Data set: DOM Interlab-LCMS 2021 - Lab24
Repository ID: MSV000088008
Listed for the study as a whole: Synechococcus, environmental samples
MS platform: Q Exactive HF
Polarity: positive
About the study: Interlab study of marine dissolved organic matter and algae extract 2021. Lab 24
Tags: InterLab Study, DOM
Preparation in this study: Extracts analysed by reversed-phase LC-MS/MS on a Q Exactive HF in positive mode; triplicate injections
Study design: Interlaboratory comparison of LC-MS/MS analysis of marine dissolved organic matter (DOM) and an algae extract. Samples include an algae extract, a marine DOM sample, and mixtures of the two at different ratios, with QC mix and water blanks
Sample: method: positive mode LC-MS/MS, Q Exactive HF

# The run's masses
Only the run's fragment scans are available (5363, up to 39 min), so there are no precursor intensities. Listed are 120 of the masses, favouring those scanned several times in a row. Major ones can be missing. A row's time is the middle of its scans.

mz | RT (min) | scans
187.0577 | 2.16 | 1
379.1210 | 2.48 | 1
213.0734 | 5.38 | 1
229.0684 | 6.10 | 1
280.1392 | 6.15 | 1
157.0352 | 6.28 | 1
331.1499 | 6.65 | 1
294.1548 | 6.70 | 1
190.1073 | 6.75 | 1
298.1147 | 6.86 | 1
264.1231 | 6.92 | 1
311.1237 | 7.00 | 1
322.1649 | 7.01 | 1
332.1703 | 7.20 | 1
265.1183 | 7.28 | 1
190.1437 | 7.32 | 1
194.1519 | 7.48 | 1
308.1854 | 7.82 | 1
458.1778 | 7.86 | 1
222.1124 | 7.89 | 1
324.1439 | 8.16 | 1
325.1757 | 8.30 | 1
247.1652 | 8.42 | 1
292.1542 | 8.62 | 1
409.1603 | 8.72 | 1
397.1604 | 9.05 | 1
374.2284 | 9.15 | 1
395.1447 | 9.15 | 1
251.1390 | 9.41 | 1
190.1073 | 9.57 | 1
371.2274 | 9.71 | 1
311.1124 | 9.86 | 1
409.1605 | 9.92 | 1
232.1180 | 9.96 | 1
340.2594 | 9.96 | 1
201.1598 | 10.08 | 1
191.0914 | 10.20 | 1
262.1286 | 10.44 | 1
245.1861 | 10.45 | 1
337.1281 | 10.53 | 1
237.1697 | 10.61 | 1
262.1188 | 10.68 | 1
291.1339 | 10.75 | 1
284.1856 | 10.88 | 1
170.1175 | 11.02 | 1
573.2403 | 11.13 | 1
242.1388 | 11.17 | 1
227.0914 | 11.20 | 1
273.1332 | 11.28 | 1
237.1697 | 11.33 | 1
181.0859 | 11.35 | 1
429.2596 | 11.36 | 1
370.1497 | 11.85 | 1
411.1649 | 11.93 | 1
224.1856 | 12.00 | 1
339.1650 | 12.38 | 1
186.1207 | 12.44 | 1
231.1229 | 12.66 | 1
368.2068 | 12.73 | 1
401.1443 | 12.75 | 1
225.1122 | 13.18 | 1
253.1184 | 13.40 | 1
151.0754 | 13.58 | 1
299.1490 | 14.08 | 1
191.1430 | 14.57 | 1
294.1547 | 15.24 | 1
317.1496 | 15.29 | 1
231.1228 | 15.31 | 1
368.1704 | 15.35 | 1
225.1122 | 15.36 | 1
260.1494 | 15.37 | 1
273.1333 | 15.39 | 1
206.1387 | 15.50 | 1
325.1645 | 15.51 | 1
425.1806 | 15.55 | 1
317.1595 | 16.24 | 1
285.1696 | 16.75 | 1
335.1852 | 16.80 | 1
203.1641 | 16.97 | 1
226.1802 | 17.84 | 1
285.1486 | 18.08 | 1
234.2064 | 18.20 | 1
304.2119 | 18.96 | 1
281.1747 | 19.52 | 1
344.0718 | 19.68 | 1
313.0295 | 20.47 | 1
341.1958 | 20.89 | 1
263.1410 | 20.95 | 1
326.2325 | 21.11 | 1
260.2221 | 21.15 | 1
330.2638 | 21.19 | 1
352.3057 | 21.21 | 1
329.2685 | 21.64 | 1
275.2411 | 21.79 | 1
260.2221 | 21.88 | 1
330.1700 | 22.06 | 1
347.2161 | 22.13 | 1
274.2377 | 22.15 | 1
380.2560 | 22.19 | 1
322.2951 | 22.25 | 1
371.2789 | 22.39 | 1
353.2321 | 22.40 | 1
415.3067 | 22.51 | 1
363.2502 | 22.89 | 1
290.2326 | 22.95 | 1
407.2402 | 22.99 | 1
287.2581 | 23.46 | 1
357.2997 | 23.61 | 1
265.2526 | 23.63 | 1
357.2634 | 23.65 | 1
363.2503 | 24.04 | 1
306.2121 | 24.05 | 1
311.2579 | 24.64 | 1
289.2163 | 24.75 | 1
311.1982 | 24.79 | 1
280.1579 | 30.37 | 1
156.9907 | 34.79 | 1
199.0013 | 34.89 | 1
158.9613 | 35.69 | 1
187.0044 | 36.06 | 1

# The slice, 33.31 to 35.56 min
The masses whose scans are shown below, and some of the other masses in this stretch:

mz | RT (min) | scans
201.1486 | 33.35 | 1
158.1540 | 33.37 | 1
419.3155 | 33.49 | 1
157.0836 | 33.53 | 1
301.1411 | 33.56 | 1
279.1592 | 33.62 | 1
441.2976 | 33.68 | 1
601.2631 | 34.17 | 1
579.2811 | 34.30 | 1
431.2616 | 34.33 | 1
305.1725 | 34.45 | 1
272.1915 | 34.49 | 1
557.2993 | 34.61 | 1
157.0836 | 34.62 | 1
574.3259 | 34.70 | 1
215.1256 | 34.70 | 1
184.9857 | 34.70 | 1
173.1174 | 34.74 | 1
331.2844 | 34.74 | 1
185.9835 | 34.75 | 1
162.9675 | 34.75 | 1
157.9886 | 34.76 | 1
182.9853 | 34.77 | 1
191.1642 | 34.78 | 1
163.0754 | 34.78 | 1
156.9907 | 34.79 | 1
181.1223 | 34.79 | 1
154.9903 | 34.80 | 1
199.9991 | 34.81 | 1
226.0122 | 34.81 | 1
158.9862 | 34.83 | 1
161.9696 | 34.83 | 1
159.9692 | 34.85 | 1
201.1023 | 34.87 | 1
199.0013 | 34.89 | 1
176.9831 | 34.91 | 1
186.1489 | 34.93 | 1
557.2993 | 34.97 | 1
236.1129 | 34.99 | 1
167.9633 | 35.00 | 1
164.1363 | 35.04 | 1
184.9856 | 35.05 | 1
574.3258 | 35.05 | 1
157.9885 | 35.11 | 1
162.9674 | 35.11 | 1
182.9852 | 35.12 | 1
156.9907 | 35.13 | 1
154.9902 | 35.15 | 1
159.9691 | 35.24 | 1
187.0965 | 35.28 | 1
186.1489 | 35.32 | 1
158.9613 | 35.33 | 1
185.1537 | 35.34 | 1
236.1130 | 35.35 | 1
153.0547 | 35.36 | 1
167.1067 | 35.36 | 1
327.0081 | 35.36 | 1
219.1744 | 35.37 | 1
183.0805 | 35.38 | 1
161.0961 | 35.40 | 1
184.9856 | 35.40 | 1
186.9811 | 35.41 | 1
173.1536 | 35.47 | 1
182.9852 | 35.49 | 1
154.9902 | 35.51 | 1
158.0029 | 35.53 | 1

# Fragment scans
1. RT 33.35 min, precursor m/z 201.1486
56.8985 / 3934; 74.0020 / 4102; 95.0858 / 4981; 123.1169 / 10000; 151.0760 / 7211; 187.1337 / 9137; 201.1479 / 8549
Best ion formula, uncertain: C11H21O3+. Confidence 0.69.
Peaks: 95.0858 = C7H11+; 123.1169 = C9H15+ loss of C2H6O3; 187.1337 = C10H19O3+ loss of CH2; 201.1479 = C11H21O3+ precursor

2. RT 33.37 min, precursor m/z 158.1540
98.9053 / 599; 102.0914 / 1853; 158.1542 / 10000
Likely formula C9H19NO ([M+H]+, ion C9H20NO+). This scan alone may not settle the call. Confidence 0.86.
Chance of each structure for C9H19NO [M+H]+: N-(2-methylpropyl)pentanamide, CCCCC(=O)NCC(C)C (0.08); 3-methyl-N-(2-methylpropyl)butanamide, CC(C)CNC(=O)CC(C)C (0.03); none of these (0.89)
Peaks: 102.0914 = C5H12NO+ loss of C4H8; 158.1542 = C9H20NO+ precursor

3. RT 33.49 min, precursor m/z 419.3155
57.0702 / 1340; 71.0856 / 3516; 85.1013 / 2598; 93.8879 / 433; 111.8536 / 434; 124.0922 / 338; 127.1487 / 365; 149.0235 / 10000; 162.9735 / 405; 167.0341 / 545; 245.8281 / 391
Ranked ion formulas (unconfirmed): C26H43O4+ 0.86. Top candidate: [M+H]+ of C26H42O4. If C26H43O4+: peaks explained: 167.0341 C8H7O4+, 149.0235 C8H5O3+, 85.1013 C6H13+, 71.0856 C5H11+, 57.0702 C4H9+. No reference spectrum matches. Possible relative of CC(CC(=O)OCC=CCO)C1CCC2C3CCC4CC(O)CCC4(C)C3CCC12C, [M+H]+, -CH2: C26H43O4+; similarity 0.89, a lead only.

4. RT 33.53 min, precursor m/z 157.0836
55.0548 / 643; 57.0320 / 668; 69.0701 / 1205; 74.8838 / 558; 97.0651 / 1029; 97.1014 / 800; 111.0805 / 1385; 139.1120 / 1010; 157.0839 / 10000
Best ion formula, uncertain: C6H14NaO3+. The call may need more than this one scan.

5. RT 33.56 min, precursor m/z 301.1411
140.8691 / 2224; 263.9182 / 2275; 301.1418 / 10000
Ion formula C16H22NaO4+; adduct and structure open. Another ion of the same compound would help confirm this.

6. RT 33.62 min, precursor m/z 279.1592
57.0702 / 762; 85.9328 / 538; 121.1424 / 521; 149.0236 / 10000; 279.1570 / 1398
Likely formula C16H22O4 ([M+H]+, ion C16H23O4+). Confidence 0.85. Class: Benzene and substituted derivatives.
Chance of each structure for C16H22O4 [M+H]+: Dibutyl phthalate, CCCCOC(=O)c1ccccc1C(=O)OCCCC (0.26); Diisobutyl phthalate, CC(C)COC(=O)c1ccccc1C(=O)OCC(C)C (0.15); MEHP, CCCCC(CC)COC(=O)c1ccccc1C(=O)O (0.05); Octyl hydrogen phthalate, CCCCCCCCOC(=O)c1ccccc1C(=O)O (0.04); none of these (0.50)
Peaks: 57.0702 = C4H9+; 149.0236 = C8H5O3+; 279.1570 = C16H23O4+ precursor

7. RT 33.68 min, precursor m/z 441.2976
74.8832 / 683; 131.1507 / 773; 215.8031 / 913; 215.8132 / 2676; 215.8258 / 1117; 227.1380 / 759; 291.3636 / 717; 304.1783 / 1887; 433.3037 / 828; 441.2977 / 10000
Ion formula C26H42NaO4+; adduct and structure open. Another ion of the same compound would help confirm this.

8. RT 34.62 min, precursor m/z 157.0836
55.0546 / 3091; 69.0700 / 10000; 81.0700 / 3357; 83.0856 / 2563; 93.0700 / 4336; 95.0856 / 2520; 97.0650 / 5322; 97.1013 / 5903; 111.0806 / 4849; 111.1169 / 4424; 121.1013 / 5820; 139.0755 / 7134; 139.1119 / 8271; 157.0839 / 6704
Likely formula C6H14O3 ([M+Na]+, ion C6H14NaO3+).

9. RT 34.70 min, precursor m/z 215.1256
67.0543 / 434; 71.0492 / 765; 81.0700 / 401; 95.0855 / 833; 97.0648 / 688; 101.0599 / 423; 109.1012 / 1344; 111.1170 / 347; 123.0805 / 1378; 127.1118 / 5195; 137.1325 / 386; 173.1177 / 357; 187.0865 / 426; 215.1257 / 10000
By mass alone: 173.1177 C9H17O3+. No formula scored well. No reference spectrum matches.

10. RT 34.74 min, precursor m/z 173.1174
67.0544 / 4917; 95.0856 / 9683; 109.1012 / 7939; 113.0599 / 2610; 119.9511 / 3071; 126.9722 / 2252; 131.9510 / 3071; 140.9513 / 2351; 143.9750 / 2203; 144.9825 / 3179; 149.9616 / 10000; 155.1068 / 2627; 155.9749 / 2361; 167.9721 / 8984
Ion formula C9H17O3+; adduct and structure open. This scan alone may not settle the call.

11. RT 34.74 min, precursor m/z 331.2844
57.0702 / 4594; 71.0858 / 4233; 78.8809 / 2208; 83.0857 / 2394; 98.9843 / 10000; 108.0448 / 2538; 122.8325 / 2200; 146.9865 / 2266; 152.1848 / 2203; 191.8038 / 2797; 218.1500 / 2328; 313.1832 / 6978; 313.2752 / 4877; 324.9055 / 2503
Ion formula C19H39O4+; adduct and structure open.

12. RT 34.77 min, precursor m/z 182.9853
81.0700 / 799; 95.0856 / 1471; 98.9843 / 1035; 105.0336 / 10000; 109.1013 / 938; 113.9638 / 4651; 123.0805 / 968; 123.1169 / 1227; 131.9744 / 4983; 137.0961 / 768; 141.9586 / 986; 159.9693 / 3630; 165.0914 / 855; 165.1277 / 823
Probably not a sample metabolite as such: iron adduct ion, FeC5H7N2O2+. Confidence 0.71.

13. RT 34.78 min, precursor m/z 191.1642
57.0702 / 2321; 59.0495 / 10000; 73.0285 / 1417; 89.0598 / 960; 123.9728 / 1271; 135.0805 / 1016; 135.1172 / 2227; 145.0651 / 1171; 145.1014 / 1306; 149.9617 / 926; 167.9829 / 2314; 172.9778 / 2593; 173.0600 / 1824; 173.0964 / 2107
Likely formula C10H22O3 ([M+H]+, ion C10H23O3+).

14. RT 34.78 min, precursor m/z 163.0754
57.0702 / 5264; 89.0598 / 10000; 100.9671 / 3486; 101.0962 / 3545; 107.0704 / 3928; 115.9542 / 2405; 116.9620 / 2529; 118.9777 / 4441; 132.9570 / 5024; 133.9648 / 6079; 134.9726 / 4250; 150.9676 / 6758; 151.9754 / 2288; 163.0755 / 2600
Likely formula C10H10O2 ([M+H]+, ion C10H11O2+). Much of the strong signal is not assigned to this ion.

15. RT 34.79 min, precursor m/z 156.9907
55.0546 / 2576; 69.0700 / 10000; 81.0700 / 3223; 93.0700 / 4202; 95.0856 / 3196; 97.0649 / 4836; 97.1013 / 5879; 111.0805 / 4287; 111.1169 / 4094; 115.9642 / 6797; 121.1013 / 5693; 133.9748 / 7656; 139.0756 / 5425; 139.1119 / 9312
No formula scored well. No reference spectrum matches.

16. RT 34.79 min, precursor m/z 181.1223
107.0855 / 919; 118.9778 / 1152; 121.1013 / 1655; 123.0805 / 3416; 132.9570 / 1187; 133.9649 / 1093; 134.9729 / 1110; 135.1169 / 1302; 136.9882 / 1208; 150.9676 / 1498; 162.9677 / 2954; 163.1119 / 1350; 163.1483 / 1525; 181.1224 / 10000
Likely formula C11H16O2 ([M+H]+, ion C11H17O2+).

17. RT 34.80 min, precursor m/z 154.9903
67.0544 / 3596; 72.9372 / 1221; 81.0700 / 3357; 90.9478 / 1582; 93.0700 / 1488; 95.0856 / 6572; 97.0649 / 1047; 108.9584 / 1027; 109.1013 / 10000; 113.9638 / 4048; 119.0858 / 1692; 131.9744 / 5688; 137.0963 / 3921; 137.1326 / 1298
Probably not a sample metabolite as such: iron adduct ion, FeC4H7N2O+. This scan alone may not settle the call. Confidence 0.93.

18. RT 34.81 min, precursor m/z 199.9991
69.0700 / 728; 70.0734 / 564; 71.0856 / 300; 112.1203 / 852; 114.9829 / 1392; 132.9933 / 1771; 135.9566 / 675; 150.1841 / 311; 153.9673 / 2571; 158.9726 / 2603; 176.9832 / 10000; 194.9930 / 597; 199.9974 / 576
Likely inorganic or metal-containing ion. Confidence 0.80.

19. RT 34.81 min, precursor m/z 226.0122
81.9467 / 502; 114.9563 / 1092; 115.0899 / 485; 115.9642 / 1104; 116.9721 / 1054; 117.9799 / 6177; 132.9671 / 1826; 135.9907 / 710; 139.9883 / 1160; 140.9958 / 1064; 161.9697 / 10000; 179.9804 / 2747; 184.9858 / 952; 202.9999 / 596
Likely inorganic or metal-containing ion. Confidence 0.80.

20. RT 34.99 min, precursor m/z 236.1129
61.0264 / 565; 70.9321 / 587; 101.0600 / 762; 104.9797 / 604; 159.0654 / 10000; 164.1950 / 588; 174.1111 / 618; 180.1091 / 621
Tentatively triacetin, CC(=O)OCC(COC(C)=O)OC(C)=O or a related isomer (C9H14O6, [M+NH4]+). Confidence 0.62.
Chance of each structure for C9H14O6 [M+NH4]+: triacetin, CC(=O)OCC(COC(C)=O)OC(C)=O (0.44); 1,1-diacetyloxypropan-2-yl acetate, CC(=O)OC(C)C(OC(C)=O)OC(C)=O (0.08); none of these (0.48)
Peaks: 101.0600 = C5H9O2+; 159.0654 = C7H11O4+ loss of C2H7NO2

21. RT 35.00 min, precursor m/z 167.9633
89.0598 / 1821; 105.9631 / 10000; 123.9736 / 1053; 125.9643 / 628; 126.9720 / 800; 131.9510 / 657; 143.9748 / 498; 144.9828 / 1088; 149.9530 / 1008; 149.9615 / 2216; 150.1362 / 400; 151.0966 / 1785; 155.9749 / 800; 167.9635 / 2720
Likely inorganic or metal-containing ion. Confidence 0.80.

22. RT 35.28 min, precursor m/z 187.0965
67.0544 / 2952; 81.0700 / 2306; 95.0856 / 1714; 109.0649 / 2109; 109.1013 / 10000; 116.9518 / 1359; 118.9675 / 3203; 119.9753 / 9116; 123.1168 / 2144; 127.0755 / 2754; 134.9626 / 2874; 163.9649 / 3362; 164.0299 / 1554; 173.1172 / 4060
Likely formula C9H14O4 ([M+H]+, ion C9H15O4+).

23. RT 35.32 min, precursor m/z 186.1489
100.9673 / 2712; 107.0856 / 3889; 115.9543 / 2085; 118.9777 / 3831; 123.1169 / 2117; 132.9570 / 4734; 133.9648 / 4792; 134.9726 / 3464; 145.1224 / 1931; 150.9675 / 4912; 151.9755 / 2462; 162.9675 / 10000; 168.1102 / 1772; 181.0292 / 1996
Likely formula C10H16O2 ([M+NH4]+, ion C10H20NO2+). Much of the strong signal is not assigned to this ion.

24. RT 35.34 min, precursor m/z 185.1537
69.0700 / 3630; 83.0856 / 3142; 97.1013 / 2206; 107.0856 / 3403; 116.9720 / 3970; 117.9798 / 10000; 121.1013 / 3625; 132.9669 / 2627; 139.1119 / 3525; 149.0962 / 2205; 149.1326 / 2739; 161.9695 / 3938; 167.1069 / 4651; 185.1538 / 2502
Likely formula C11H20O2 ([M+H]+, ion C11H21O2+). Confidence 0.97.
Peaks: 69.0700 = C5H9+; 83.0856 = C6H11+; 97.1013 = C7H13+ loss of C4H8O2; 107.0856 = C8H11+; 121.1013 = C9H13+; 139.1119 = C9H15O+ loss of C2H6O; 149.1326 = C11H17+ loss of 2 H2O; 185.1538 = C11H21O2+ precursor

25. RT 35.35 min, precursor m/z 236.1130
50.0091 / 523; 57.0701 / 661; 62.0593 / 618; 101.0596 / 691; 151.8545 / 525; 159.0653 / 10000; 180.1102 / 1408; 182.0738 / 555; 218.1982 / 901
Tentatively triacetin, CC(=O)OCC(COC(C)=O)OC(C)=O or a related isomer (C9H14O6, [M+NH4]+). Confidence 0.63.
Chance of each structure for C9H14O6 [M+NH4]+: triacetin, CC(=O)OCC(COC(C)=O)OC(C)=O (0.45); 1,1-diacetyloxypropan-2-yl acetate, CC(=O)OC(C)C(OC(C)=O)OC(C)=O (0.08); none of these (0.47)
Peaks: 57.0701 = C4H9+; 101.0596 = C5H9O2+; 159.0653 = C7H11O4+ loss of C2H7NO2

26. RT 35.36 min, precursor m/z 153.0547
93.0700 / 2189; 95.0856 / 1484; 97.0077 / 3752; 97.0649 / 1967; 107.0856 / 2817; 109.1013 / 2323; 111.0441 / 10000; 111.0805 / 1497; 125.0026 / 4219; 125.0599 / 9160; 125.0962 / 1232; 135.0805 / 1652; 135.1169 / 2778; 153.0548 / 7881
Likely formula C8H8O3 ([M+H]+, ion C8H9O3+). Confidence 0.75.
Peaks: 97.0649 = C6H9O+ loss of C2O2; 111.0441 = C6H7O2+ loss of C2H2O; 125.0599 = C7H9O2+ loss of CO; 153.0548 = C8H9O3+ precursor

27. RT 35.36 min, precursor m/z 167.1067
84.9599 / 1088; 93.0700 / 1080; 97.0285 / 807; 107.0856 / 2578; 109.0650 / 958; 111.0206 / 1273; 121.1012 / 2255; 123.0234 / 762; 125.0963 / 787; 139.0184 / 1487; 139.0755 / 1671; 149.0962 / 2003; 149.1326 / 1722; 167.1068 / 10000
Likely formula C10H14O2 ([M+H]+, ion C10H15O2+). Confidence 0.74.
Peaks: 93.0700 = C7H9+ loss of C3H6O2; 97.0285 = C5H5O2+ loss of C5H10; 107.0856 = C8H11+ loss of C2H4O2; 109.0650 = C7H9O+ loss of C3H6O; 121.1012 = C9H13+ loss of CH2O2; 125.0963 = C8H13O+ loss of C2H2O; 139.0755 = C8H11O2+ loss of C2H4; 149.0962 = C10H13O+ loss of H2O; 167.1068 = C10H15O2+ precursor

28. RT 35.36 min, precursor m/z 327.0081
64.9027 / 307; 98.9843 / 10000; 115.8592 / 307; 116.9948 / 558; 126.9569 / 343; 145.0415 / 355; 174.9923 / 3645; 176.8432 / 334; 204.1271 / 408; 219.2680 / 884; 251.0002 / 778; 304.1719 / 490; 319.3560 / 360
Best ion formula, uncertain: C9H19Cl3O4P+. Confidence 0.80.
Chance of each structure for C9H18Cl3O4P [M+H]+: Tris(2-chloropropyl) phosphate, CC(Cl)COP(=O)(OCC(C)Cl)OCC(C)Cl (0.19); Tris(1-chloro-2-propyl)phosphate, CC(CCl)OP(=O)(OC(C)CCl)OC(C)CCl (0.17); bis(1-chloropropan-2-yl) 2-chloropropyl phosphate, CC(Cl)COP(=O)(OC(C)CCl)OC(C)CCl (0.06); 1-chloropropan-2-yl bis(2-chloropropyl) phosphate, CC(Cl)COP(=O)(OCC(C)Cl)OC(C)CCl (0.04); Tris(3-chloropropyl) phosphate, O=P(OCCCCl)(OCCCCl)OCCCCl (0.04); none of these (0.50)

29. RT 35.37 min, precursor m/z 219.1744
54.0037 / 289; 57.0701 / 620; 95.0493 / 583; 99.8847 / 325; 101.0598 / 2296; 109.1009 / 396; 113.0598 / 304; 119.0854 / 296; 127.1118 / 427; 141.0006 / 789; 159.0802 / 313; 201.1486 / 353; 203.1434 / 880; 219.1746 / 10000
Ion formula C15H23O+; adduct and structure open. This scan alone may not settle the call.

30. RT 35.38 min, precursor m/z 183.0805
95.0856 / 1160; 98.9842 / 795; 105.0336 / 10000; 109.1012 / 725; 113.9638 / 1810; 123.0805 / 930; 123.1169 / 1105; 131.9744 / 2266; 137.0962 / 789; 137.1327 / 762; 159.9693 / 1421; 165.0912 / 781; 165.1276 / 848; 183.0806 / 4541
[M+H]+ of C13H10O; best candidate, uncertain: Benzophenone, O=C(c1ccccc1)c1ccccc1. Confidence 0.68.
Chance of each structure for C13H10O [M+H]+: Benzophenone, O=C(c1ccccc1)c1ccccc1 (0.68); none of these (0.32)
Peaks: 105.0336 = C7H5O+ loss of C6H6; 183.0806 = C13H11O+ precursor

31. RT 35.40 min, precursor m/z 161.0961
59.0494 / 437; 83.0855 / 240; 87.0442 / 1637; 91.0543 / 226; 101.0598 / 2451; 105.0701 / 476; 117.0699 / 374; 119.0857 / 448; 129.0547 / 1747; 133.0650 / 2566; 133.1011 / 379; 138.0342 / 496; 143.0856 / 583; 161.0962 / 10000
Ion formula C11H13O+; adduct and structure open.

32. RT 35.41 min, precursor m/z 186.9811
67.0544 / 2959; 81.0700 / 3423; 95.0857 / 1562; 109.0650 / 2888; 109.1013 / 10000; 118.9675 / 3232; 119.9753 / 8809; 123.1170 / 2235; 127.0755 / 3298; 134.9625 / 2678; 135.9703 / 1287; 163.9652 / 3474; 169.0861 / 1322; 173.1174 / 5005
No formula scored well. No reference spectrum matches.

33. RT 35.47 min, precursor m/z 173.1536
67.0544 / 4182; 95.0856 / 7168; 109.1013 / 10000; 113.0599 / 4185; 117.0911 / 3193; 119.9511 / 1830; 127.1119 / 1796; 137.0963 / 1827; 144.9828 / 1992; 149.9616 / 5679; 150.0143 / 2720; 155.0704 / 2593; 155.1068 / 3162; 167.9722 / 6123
Likely formula C10H20O2 ([M+H]+, ion C10H21O2+).

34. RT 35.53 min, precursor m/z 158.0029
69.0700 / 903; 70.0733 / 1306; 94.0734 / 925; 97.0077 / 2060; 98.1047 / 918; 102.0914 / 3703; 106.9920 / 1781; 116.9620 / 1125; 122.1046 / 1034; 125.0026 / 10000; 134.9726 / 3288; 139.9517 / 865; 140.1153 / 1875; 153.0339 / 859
No formula scored well. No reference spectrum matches.

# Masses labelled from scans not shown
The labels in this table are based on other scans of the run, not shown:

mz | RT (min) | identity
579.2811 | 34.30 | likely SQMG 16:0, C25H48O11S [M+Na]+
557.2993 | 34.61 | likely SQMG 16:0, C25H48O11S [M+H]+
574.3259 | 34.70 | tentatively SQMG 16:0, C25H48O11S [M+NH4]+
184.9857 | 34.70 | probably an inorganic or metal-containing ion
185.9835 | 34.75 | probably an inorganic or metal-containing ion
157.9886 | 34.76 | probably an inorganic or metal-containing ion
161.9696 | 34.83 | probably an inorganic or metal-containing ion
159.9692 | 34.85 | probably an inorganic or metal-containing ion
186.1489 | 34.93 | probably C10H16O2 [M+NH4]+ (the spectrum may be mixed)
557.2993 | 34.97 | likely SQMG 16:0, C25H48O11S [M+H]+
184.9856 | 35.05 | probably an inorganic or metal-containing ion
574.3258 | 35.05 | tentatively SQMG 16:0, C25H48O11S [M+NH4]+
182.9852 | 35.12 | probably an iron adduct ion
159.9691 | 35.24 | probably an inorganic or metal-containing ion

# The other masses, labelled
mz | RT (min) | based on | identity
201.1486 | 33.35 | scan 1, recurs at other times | tentatively C11H21O3+ (perhaps background, or a peak's tail)
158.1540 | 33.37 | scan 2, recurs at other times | probably C9H19NO [M+H]+ (perhaps background, or a peak's tail)
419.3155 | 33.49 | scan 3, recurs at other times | no label (perhaps background, or a peak's tail)
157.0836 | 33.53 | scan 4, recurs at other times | tentatively C6H14NaO3+ (perhaps background, or a peak's tail)
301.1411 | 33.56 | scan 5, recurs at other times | probably C16H22NaO4+ (perhaps background, or a peak's tail)
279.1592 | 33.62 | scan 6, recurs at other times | probably C16H22O4 [M+H]+ (perhaps background, or a peak's tail)
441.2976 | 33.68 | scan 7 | probably C26H42NaO4+
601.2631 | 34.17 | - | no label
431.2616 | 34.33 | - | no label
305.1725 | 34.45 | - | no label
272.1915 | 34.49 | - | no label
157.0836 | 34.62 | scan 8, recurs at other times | probably C6H14O3 [M+Na]+ (perhaps background, or a peak's tail)
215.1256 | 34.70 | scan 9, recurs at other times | no label (perhaps background, or a peak's tail)
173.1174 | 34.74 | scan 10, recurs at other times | probably C9H17O3+ (perhaps background, or a peak's tail)
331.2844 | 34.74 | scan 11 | probably C19H39O4+
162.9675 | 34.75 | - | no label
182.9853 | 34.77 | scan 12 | probably an iron adduct ion
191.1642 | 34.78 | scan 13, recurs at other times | probably C10H22O3 [M+H]+ (perhaps background, or a peak's tail)
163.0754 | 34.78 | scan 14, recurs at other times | probably C10H10O2 [M+H]+ (the spectrum may be mixed) (perhaps background, or a peak's tail)
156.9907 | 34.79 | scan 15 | no label
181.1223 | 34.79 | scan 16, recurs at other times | probably C11H16O2 [M+H]+ (perhaps background, or a peak's tail)
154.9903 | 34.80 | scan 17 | probably an iron adduct ion
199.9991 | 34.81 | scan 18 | probably an inorganic or metal-containing ion
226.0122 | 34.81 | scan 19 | probably an inorganic or metal-containing ion
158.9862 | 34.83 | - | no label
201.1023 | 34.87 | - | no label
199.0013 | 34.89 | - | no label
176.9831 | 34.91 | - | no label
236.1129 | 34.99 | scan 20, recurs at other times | tentatively triacetin or an isomer, C9H14O6 [M+NH4]+ (perhaps background, or a peak's tail)
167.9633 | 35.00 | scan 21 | probably an inorganic or metal-containing ion
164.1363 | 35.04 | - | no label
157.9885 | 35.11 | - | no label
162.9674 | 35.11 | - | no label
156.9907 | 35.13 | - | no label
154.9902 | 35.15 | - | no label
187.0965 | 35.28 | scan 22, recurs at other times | probably C9H14O4 [M+H]+ (perhaps background, or a peak's tail)
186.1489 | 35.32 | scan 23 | probably C10H16O2 [M+NH4]+ (the spectrum may be mixed)
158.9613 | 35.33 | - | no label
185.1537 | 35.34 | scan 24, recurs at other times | probably C11H20O2 [M+H]+ (perhaps background, or a peak's tail)
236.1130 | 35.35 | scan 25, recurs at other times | tentatively triacetin or an isomer, C9H14O6 [M+NH4]+ (perhaps background, or a peak's tail)
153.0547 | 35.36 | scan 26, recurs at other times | probably C8H8O3 [M+H]+ (perhaps background, or a peak's tail)
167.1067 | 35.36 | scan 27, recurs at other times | probably C10H14O2 [M+H]+ (perhaps background, or a peak's tail)
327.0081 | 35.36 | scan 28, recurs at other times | tentatively C9H19Cl3O4P+ (perhaps background, or a peak's tail)
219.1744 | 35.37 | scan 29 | probably C15H23O+
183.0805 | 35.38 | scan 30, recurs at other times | tentatively Benzophenone, C13H10O [M+H]+, usually a lab contaminant (perhaps background, or a peak's tail)
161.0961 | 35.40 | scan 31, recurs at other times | probably C11H13O+ (perhaps background, or a peak's tail)
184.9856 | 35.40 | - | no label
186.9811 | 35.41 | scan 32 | no label
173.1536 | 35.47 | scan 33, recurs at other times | probably C10H20O2 [M+H]+ (perhaps background, or a peak's tail)
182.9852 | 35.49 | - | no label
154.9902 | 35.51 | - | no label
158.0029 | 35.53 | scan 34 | no label